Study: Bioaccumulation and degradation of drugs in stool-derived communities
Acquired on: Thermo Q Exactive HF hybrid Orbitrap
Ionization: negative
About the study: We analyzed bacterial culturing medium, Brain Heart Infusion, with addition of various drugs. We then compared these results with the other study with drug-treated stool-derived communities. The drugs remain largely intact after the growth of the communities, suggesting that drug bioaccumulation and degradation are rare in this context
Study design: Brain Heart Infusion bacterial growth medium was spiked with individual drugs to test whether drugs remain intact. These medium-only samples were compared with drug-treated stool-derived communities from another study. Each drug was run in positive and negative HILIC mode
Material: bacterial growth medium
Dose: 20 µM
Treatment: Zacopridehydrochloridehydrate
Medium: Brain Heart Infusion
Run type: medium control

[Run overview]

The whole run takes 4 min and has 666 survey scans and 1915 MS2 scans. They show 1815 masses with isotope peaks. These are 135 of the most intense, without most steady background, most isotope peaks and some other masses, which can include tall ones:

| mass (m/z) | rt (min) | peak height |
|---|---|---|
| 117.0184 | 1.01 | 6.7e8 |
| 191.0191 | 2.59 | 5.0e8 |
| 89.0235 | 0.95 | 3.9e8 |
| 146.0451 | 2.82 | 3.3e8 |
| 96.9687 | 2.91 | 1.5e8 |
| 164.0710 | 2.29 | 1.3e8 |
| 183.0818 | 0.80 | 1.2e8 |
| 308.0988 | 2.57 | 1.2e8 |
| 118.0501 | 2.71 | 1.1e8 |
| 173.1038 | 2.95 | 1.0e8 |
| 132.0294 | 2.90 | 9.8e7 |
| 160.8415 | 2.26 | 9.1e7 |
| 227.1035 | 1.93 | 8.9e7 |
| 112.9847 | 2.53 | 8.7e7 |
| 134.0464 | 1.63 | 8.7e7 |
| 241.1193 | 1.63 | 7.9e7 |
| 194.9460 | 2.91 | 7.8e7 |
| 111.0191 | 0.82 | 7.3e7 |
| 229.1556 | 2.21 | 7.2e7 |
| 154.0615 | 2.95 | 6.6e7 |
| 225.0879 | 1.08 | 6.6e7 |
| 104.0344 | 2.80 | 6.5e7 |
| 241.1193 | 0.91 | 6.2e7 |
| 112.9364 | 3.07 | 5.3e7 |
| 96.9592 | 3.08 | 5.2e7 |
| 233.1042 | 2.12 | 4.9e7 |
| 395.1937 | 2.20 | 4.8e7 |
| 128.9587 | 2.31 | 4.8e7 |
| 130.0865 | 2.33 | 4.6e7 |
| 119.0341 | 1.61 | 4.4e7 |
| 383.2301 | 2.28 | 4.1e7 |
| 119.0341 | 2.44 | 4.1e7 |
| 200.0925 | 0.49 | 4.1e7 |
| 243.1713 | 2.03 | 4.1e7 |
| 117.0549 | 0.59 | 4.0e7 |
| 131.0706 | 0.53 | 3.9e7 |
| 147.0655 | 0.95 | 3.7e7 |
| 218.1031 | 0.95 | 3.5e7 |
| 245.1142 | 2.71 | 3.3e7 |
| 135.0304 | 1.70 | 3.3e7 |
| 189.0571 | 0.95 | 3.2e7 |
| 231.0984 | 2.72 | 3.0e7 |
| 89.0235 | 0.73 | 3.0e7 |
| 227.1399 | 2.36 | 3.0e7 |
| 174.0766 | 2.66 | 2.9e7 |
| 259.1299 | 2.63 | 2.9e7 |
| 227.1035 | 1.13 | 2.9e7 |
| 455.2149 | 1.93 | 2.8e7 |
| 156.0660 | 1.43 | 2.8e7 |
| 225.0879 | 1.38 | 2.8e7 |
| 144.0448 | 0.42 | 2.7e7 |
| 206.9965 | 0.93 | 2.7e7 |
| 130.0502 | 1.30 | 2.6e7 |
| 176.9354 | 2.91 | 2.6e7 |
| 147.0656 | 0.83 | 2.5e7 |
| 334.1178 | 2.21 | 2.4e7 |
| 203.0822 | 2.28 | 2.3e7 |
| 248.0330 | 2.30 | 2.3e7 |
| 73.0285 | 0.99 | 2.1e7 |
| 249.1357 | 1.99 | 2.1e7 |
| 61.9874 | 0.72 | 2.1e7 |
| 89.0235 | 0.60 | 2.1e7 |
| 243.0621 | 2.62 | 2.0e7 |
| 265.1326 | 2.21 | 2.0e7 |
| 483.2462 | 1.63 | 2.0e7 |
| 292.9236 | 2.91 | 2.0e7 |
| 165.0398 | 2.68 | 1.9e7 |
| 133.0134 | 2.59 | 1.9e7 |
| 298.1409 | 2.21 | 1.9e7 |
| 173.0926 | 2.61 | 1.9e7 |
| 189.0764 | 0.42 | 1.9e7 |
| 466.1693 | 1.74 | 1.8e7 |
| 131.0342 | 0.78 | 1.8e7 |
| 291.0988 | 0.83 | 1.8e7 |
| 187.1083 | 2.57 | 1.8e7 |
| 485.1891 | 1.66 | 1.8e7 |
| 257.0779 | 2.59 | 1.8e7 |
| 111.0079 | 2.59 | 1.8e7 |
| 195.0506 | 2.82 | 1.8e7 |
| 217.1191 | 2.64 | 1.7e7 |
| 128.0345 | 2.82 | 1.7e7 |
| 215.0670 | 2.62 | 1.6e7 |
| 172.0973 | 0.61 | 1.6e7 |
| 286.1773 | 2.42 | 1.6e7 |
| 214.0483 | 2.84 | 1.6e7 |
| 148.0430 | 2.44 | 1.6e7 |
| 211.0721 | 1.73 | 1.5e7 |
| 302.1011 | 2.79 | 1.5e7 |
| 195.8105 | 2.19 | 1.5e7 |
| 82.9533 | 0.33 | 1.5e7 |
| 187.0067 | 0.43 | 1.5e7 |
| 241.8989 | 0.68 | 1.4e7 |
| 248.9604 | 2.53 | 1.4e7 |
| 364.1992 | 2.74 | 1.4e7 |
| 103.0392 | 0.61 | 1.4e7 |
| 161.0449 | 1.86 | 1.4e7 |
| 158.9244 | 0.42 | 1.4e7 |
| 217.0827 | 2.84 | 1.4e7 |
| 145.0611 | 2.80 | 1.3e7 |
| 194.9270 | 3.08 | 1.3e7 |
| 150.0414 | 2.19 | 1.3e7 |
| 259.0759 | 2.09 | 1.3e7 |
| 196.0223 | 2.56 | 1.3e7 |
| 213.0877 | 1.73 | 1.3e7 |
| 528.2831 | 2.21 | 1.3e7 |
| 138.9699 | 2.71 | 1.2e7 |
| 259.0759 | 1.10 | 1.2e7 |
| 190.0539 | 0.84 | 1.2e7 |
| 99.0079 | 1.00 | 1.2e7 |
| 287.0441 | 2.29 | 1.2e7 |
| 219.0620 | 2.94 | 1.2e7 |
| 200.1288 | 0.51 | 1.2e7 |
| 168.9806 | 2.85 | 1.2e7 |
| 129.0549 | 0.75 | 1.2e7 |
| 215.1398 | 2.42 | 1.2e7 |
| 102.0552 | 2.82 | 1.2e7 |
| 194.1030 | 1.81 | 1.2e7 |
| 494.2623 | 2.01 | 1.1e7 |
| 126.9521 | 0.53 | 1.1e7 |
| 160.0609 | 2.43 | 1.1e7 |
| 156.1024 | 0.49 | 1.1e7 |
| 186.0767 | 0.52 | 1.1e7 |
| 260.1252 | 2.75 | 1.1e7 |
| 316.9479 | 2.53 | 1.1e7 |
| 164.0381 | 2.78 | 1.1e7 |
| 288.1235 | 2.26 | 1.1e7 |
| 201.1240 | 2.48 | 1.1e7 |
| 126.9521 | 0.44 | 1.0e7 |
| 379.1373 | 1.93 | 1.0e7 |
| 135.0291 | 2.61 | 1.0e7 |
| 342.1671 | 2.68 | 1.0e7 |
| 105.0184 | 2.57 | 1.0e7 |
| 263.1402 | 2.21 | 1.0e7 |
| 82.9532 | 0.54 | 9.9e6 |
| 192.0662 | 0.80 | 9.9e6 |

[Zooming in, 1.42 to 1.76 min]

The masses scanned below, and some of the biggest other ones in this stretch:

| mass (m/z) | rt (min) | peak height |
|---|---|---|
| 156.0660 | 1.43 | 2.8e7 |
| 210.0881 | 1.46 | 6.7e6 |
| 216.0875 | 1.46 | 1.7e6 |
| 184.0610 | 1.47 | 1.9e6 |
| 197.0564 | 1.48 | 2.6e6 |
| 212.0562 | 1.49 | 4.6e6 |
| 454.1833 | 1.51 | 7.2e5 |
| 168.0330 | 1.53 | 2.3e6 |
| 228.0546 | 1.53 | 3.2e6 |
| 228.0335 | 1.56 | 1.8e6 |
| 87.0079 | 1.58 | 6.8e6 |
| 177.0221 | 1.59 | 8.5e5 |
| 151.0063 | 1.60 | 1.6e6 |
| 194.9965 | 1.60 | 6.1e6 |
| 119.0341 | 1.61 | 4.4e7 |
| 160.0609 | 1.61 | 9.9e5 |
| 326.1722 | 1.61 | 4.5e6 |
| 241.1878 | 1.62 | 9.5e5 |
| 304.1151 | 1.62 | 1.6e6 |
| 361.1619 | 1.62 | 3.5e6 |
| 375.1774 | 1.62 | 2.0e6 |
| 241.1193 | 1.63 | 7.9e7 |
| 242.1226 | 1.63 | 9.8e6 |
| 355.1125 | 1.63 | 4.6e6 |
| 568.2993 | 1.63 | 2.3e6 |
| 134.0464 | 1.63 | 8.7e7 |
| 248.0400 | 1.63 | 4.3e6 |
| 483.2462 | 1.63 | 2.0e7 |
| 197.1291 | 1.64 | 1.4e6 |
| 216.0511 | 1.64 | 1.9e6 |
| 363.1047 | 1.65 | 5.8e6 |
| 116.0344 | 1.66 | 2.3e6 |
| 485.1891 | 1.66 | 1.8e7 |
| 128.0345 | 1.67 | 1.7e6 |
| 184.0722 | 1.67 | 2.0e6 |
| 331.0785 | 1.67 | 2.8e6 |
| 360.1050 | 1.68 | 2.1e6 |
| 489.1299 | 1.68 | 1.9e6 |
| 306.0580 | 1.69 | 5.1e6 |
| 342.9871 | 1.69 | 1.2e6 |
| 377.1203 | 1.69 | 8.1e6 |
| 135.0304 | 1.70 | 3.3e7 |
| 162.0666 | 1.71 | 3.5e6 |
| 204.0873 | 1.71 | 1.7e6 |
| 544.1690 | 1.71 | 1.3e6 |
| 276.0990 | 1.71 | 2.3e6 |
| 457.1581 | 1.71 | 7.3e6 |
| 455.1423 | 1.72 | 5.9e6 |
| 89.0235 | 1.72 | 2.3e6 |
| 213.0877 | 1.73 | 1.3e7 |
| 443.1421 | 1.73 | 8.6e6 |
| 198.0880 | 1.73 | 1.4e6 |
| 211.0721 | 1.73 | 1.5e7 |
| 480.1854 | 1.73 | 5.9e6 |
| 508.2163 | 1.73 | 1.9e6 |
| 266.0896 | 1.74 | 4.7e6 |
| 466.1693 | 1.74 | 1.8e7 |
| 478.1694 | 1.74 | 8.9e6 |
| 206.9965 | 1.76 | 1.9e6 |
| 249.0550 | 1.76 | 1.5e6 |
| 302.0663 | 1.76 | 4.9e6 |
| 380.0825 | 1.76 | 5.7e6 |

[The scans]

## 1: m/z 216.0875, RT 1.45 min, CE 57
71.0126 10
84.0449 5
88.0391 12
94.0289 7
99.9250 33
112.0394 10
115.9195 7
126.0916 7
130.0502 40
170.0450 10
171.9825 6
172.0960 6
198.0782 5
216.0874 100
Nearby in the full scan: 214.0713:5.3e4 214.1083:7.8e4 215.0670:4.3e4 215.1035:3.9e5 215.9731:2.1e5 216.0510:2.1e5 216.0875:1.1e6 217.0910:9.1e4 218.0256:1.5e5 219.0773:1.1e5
Ion formula probably C9H14NO5-.
Assigned peaks:
71.0126 = C3H3O2-
84.0449 = C4H6NO-
88.0391 = C3H6NO2-
94.0289 = C5H4NO-
112.0394 = C5H6NO2-
126.0916 = C7H12NO-
130.0502 = C5H8NO3-
170.0450 = C7H8NO4-
172.0960 = C8H14NO3-
216.0874 = C9H14NO5- precursor

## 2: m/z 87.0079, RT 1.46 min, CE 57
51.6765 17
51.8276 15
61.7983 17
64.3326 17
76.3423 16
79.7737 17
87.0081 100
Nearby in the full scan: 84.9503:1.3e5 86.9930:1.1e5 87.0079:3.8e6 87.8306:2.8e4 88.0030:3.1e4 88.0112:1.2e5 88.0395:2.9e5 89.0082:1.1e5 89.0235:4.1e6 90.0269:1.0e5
Ion formula probably C3H3O3-. May be an in-source fragment. Much of the strong signal is not assigned to this ion.

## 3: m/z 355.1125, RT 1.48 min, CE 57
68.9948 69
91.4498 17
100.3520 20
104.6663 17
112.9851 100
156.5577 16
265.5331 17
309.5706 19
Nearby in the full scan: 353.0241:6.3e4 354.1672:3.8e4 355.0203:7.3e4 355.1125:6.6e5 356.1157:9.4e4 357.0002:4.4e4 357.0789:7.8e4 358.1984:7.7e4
C13H18F3N2O6-; most likely C11H18N2O4 as [M+CF3COO]-. No structure assigned. This ion alone may not settle the call.
Assigned peaks:
68.9948 = CF3-
112.9851 = C2F3O2-

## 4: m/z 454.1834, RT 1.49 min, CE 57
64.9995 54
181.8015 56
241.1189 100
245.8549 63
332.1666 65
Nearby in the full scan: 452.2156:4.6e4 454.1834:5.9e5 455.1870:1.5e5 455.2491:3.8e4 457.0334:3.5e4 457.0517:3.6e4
Ion formula probably C18H27F3N3O7-. This ion alone may not settle the call. Much of the strong signal is not assigned to this ion.

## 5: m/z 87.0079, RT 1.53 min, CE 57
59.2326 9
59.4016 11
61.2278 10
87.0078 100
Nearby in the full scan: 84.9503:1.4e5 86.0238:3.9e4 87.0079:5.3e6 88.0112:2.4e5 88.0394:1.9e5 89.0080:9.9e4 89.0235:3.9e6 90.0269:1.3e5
Ion formula probably C3H3O3-. May be an in-source fragment.

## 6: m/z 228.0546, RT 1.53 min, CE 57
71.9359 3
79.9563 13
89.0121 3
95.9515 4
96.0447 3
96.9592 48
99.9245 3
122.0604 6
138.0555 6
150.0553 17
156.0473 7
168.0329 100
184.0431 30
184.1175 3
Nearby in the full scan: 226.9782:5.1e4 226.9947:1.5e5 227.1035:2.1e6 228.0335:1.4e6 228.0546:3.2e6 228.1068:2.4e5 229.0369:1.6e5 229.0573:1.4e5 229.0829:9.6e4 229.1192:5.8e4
C6H14NO6S-; most likely C4H11NO4S as [M+CH3COO]-. No structure assigned. Class: Organic sulfuric acids and derivatives.
Assigned peaks:
96.9592 = HO4S-
168.0329 = C4H10NO4S-
Possible structures for C4H11NO4S [M+CH3COO]- (probability):
[2-(dimethylamino)ethoxy]sulfonic acid, CN(C)CCOS(=O)(=O)O: 0.10
(2-amino-2-methylpropyl) hydrogen sulfate, CC(C)(N)COS(=O)(=O)O: 0.04
2-(ethylamino)ethyl hydrogen sulfate, CCNCCOS(=O)(=O)O: 0.03
something else: 0.83

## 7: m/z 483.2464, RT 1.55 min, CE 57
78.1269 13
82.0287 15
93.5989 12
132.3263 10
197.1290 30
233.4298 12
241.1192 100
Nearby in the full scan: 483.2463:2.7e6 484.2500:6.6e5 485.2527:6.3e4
Comes out with scan 3, and together they fit one molecule, C11H18N2O4, as [M+CF3COO]- there and [2M-H]- here. That would make the ion C22H35N4O8-.
Assigned peaks:
82.0287 = C4H4NO-
197.1290 = C10H17N2O2-
241.1192 = C11H17N2O4-

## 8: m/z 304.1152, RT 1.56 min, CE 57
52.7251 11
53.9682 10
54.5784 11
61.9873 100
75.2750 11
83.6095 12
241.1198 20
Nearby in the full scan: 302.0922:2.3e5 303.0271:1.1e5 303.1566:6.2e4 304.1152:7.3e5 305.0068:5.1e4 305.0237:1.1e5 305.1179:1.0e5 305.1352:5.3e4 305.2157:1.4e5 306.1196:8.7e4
Appears at about the same time as scan 3, and together they fit one molecule, C11H18N2O4, as [M+CF3COO]- there and [M+NO3]- here. The ion is then C11H18N3O7-.

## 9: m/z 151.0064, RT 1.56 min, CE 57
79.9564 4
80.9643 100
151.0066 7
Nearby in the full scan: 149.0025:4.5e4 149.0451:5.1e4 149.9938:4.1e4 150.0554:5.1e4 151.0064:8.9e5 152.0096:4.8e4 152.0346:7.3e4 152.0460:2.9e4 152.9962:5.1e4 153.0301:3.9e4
Tentatively 3-oxobutane-1-sulfonic acid, CC(=O)CCS(=O)(=O)O (C4H8O4S, [M-H]-). Class: Organic sulfonic acids and derivatives.
Assigned peaks:
80.9643 = HO3S-
151.0066 = C4H7O4S- precursor
Possible structures for C4H8O4S [M-H]- (probability):
3-oxobutane-1-sulfonic acid, CC(=O)CCS(=O)(=O)O: 0.68
something else: 0.32

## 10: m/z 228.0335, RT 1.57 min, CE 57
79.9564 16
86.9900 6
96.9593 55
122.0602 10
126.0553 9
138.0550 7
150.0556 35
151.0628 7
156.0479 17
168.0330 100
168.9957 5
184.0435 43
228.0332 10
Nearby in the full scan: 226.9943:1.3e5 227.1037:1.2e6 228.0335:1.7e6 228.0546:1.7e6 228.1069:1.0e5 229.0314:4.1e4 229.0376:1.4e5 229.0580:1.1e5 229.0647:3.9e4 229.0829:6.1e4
C9H10NO4S-; most likely C9H11NO4S as [M-H]-. No structure assigned. The spectrum may be mixed.
Assigned peaks:
86.9900 = C3H3OS-
96.9593 = HO4S-
122.0602 = C7H8NO-
126.0553 = C6H8NO2-
138.0550 = C7H8NO2-
150.0556 = C8H8NO2-
156.0479 = C7H10NOS-
168.9957 = C7H5O3S-
184.0435 = C8H10NO2S-
228.0332 = C9H10NO4S- precursor

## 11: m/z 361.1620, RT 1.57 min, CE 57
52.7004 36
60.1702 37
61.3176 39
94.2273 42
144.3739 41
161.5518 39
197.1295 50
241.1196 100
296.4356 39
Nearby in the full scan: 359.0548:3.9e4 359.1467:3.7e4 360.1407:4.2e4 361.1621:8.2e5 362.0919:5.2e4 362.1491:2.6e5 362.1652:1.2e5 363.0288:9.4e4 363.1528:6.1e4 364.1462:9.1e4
Ion formula probably C13H30O9P-. Much of the strong signal is not assigned to this ion.

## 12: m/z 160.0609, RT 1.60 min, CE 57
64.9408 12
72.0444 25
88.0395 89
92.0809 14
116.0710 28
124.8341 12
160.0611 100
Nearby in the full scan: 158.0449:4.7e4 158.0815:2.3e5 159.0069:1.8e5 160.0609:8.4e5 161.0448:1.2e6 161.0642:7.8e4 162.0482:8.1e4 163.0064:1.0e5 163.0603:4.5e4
Likely 2-(2-hydroxypropanoylamino)propanoic acid, CC(O)C(=O)NC(C)C(=O)O (C6H11NO4, [M-H]-). Class: Carboxylic acids and derivatives.
Assigned peaks:
72.0444 = C3H6NO-
88.0395 = C3H6NO2-
116.0710 = C5H10NO2-
160.0611 = C6H10NO4- precursor
Possible structures for C6H11NO4 [M-H]- (probability):
2-(2-hydroxypropanoylamino)propanoic acid, CC(O)C(=O)NC(C)C(=O)O: 0.71
something else: 0.29

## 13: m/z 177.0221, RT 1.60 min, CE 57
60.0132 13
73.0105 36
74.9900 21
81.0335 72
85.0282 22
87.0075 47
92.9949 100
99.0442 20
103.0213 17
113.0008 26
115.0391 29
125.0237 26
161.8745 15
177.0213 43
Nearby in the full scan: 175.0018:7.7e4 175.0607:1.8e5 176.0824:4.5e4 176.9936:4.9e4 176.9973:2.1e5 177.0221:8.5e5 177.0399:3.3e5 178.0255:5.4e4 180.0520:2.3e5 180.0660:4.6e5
Ion formula probably C6H9O4S-.
Assigned peaks:
73.0105 = C3H5S-
74.9900 = C2H3OS-
81.0335 = C5H5O-
85.0282 = C4H5O2-
87.0075 = C3H3O3-
99.0442 = C5H7O2-
103.0213 = C4H7OS-
115.0391 = C5H7O3-
125.0237 = C6H5O3-
177.0213 = C6H9O4S- precursor

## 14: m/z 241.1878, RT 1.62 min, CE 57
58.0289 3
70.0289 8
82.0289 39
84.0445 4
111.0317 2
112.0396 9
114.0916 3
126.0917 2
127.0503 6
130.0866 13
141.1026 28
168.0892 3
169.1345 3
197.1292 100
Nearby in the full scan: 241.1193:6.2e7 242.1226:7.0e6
Not annotated. The spectrum may be mixed.

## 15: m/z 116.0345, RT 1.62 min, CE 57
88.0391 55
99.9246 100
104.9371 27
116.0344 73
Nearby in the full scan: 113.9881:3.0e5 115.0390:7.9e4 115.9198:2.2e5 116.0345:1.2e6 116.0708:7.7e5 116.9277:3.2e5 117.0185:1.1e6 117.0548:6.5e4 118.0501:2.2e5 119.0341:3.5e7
The ion is C4H6NO3-. This scan alone may not settle the call.

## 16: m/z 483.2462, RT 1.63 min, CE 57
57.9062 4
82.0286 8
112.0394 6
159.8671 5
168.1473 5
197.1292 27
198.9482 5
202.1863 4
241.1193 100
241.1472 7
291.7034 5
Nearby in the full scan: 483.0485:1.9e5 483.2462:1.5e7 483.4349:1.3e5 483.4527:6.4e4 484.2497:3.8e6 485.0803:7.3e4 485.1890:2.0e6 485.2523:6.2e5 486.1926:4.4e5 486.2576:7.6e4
Elutes with scan 3, and together they fit one molecule, C11H18N2O4, as [M+CF3COO]- there and [2M-H]- here. The ion is then C22H35N4O8-.
Assigned peaks:
82.0286 = C4H4NO-
112.0394 = C5H6NO2-
197.1292 = C10H17N2O2-

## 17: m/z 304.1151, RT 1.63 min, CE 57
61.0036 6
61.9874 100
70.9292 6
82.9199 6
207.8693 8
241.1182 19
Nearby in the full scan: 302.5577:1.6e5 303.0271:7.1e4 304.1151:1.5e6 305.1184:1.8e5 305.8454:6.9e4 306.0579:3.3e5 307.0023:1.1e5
Elutes with scan 3, and together they fit one molecule, C11H18N2O4, as [M+CF3COO]- there and [M+NO3]- here. So this ion is probably C11H18N3O7-.

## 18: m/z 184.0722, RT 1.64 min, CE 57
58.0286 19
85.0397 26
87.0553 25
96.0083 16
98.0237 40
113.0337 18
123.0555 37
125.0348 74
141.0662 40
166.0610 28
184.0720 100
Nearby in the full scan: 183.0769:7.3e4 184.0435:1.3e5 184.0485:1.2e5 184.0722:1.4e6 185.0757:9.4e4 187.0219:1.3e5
Tentatively 2-(5-methyl-3,6-dioxopiperazin-2-yl)acetamide, CC1NC(=O)C(CC(N)=O)NC1=O or a related isomer (C7H11N3O3, [M-H]-). Class: Carboxylic acids and derivatives.
Assigned peaks:
58.0286 = C2H4NO-
85.0397 = C3H5N2O-
87.0553 = C3H7N2O-
96.0083 = C4H2NO2-
98.0237 = C4H4NO2-
113.0337 = C4H5N2O2-
123.0555 = C6H7N2O-
125.0348 = C5H5N2O2-
141.0662 = C6H9N2O2-
166.0610 = C7H8N3O2-
184.0720 = C7H10N3O3- precursor

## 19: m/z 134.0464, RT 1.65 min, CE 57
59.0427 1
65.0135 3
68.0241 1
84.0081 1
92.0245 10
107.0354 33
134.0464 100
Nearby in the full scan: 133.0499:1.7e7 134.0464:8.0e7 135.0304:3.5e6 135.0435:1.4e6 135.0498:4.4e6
Tentatively Adenine, Nc1nc[nH]c2ncnc1-2 (C5H5N5, [M-H]-). This scan alone may not settle the call.
Assigned peaks:
65.0135 = C3HN2-
92.0245 = C4H2N3-
107.0354 = C4H3N4-
134.0464 = C5H4N5- precursor
Possible structures for C5H5N5 [M-H]- (probability):
Adenine, Nc1nc[nH]c2ncnc1-2: 0.61
something else: 0.39

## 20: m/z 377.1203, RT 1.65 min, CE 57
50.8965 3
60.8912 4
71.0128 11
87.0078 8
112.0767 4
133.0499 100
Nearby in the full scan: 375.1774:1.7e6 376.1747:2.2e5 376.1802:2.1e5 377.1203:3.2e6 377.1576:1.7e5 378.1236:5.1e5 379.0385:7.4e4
No confident match or formula.

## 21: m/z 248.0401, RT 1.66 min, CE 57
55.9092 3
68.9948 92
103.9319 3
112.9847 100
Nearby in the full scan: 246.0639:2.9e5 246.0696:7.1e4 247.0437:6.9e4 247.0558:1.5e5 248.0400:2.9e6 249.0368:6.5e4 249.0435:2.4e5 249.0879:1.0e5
Comes out with scan 19, and together they fit one molecule, C5H5N5, as [M-H]- there and [M+CF3COO]- here. Likely Adenine, Nc1nc[nH]c2ncnc1-2 (C5H5N5, [M+CF3COO]-). This ion alone may not settle the call.
Assigned peaks:
68.9948 = CF3-
112.9847 = C2F3O2-

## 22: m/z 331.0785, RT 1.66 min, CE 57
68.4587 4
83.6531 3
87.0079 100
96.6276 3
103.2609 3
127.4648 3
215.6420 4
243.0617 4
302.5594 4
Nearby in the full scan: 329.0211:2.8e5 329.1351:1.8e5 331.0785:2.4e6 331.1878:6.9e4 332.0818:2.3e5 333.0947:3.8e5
Ion formula probably C12H15N2O9-.
Assigned peaks:
87.0079 = C3H3O3-

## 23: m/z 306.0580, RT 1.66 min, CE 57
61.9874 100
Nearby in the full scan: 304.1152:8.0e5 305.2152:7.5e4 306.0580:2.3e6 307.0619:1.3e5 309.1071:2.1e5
Reads as inorganic or metal-containing ion.

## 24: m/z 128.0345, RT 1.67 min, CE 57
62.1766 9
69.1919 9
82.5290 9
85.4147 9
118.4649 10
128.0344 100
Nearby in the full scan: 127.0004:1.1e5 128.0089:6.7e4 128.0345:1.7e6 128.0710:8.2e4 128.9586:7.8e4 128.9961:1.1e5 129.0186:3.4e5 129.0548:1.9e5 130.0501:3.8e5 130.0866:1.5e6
Ion formula probably C5H6NO3-. This scan alone may not settle the call.

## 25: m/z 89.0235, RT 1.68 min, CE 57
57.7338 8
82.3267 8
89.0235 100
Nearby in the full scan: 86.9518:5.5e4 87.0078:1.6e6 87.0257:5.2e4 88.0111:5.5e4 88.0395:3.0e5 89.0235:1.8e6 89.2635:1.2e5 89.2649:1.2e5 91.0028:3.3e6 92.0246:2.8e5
The ion is C3H5O3-. This scan alone may not settle the call.

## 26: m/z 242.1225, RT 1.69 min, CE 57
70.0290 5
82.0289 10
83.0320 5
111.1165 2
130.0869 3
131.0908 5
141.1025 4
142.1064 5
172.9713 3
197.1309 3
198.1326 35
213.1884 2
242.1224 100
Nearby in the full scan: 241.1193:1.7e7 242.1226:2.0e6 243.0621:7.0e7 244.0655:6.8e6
The ion is C11H17N2O4-. What was isolated is the M+1 isotope of that ion.

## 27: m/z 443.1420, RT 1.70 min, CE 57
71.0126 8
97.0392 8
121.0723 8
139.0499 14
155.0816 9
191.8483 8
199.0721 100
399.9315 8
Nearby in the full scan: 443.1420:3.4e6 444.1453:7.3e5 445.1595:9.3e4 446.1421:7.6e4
Ranked ion formulas (unconfirmed): C17H23N4O10- 0.46.

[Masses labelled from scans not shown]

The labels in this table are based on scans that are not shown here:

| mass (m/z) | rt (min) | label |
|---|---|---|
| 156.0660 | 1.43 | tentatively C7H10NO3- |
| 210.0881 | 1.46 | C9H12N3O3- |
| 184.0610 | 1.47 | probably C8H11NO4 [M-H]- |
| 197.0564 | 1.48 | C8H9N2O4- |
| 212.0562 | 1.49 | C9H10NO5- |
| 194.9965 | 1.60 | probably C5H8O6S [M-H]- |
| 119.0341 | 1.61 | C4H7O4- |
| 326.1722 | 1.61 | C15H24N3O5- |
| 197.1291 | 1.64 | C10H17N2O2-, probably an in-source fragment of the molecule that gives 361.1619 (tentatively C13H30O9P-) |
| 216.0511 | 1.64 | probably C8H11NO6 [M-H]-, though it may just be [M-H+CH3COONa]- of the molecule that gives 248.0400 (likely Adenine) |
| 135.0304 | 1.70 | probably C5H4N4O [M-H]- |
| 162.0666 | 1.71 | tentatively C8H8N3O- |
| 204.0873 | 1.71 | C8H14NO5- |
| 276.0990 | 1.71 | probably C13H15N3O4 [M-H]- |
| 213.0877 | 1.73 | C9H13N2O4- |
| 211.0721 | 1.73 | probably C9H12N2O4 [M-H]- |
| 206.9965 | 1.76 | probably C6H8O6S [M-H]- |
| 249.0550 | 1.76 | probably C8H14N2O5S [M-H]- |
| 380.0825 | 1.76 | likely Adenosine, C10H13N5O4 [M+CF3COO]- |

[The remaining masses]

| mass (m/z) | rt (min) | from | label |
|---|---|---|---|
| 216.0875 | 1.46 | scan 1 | tentatively C9H14NO5- |
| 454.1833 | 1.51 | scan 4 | tentatively C18H27F3N3O7- (the spectrum may be mixed) |
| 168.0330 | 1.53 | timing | probably [M-H]- of the molecule that gives 228.0546 (C4H11NO4S) |
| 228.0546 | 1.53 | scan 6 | probably C4H11NO4S [M+CH3COO]- |
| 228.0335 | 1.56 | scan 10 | probably C9H11NO4S [M-H]- (the spectrum may be mixed) |
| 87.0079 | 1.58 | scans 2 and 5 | tentatively C3H3O3- (the spectrum may be mixed) |
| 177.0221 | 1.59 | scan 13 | tentatively C6H9O4S- |
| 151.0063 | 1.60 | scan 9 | tentatively 3-oxobutane-1-sulfonic acid, C4H8O4S [M-H]- |
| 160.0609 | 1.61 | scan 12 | likely 2-(2-hydroxypropanoylamino)propanoic acid, C6H11NO4 [M-H]- |
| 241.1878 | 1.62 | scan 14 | unknown |
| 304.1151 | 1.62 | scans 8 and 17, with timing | probably [M+NO3]- of the molecule that gives 355.1125 (C11H18N2O4) |
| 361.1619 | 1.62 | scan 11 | tentatively C13H30O9P- (the spectrum may be mixed) |
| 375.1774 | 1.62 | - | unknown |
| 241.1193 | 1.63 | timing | probably [M-H]- of the molecule that gives 355.1125 (C11H18N2O4) |
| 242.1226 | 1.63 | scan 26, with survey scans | probably an isotope peak of 241.1193 |
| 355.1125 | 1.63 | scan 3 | probably C11H18N2O4 [M+CF3COO]- |
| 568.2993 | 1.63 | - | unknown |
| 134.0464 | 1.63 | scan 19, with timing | probably [M-H]- of the molecule that gives 248.0400 (likely Adenine) |
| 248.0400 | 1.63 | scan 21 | likely Adenine, C5H5N5 [M+CF3COO]- |
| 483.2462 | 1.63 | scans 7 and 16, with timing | probably [2M-H]- of the molecule that gives 355.1125 (C11H18N2O4) |
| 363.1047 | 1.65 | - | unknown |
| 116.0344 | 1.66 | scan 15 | probably C4H6NO3- |
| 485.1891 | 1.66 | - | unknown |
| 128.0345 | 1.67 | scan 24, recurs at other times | tentatively C5H6NO3- (perhaps background, or a peak's tail) |
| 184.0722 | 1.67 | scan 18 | tentatively 2-(5-methyl-3,6-dioxopiperazin-2-yl)acetamide or an isomer, C7H11N3O3 [M-H]- |
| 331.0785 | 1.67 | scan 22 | tentatively C12H15N2O9- |
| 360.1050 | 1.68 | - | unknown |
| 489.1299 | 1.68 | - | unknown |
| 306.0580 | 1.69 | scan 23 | probably an inorganic or metal-containing ion |
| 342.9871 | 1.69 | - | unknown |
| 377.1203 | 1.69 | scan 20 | unknown |
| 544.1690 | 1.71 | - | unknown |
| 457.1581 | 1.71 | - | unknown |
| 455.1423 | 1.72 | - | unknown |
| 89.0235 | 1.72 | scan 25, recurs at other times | probably C3H5O3- (perhaps background, or a peak's tail) |
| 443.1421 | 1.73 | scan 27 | unknown |
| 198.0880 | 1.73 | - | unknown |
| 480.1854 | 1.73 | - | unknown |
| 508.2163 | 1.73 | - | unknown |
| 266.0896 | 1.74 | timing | probably [M-H]- of the molecule that gives 380.0825 (likely Adenosine) |
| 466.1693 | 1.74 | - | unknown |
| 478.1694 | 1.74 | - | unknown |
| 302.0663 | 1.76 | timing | probably [M+Cl]- of the molecule that gives 380.0825 (likely Adenosine) |

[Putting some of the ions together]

- At 1.53 min, 2 masses probably come from one molecule, C4H11NO4S: 228.0546 [M+CH3COO]- and 168.0330 [M-H]-.
- At 1.63 min, 4 masses probably come from one molecule, C11H18N2O4: 355.1125 [M+CF3COO]-, 241.1193 [M-H]-, 304.1151 [M+NO3]- and 483.2462 [2M-H]-.
- At 1.63 min, 2 masses probably come from one molecule, likely Adenine (C5H5N5): 248.0400 [M+CF3COO]- and 134.0464 [M-H]-.
- At 1.76 min, 3 masses probably come from one molecule, likely Adenosine (C10H13N5O4): 380.0825 [M+CF3COO]-, 266.0896 [M-H]- and 302.0663 [M+Cl]-.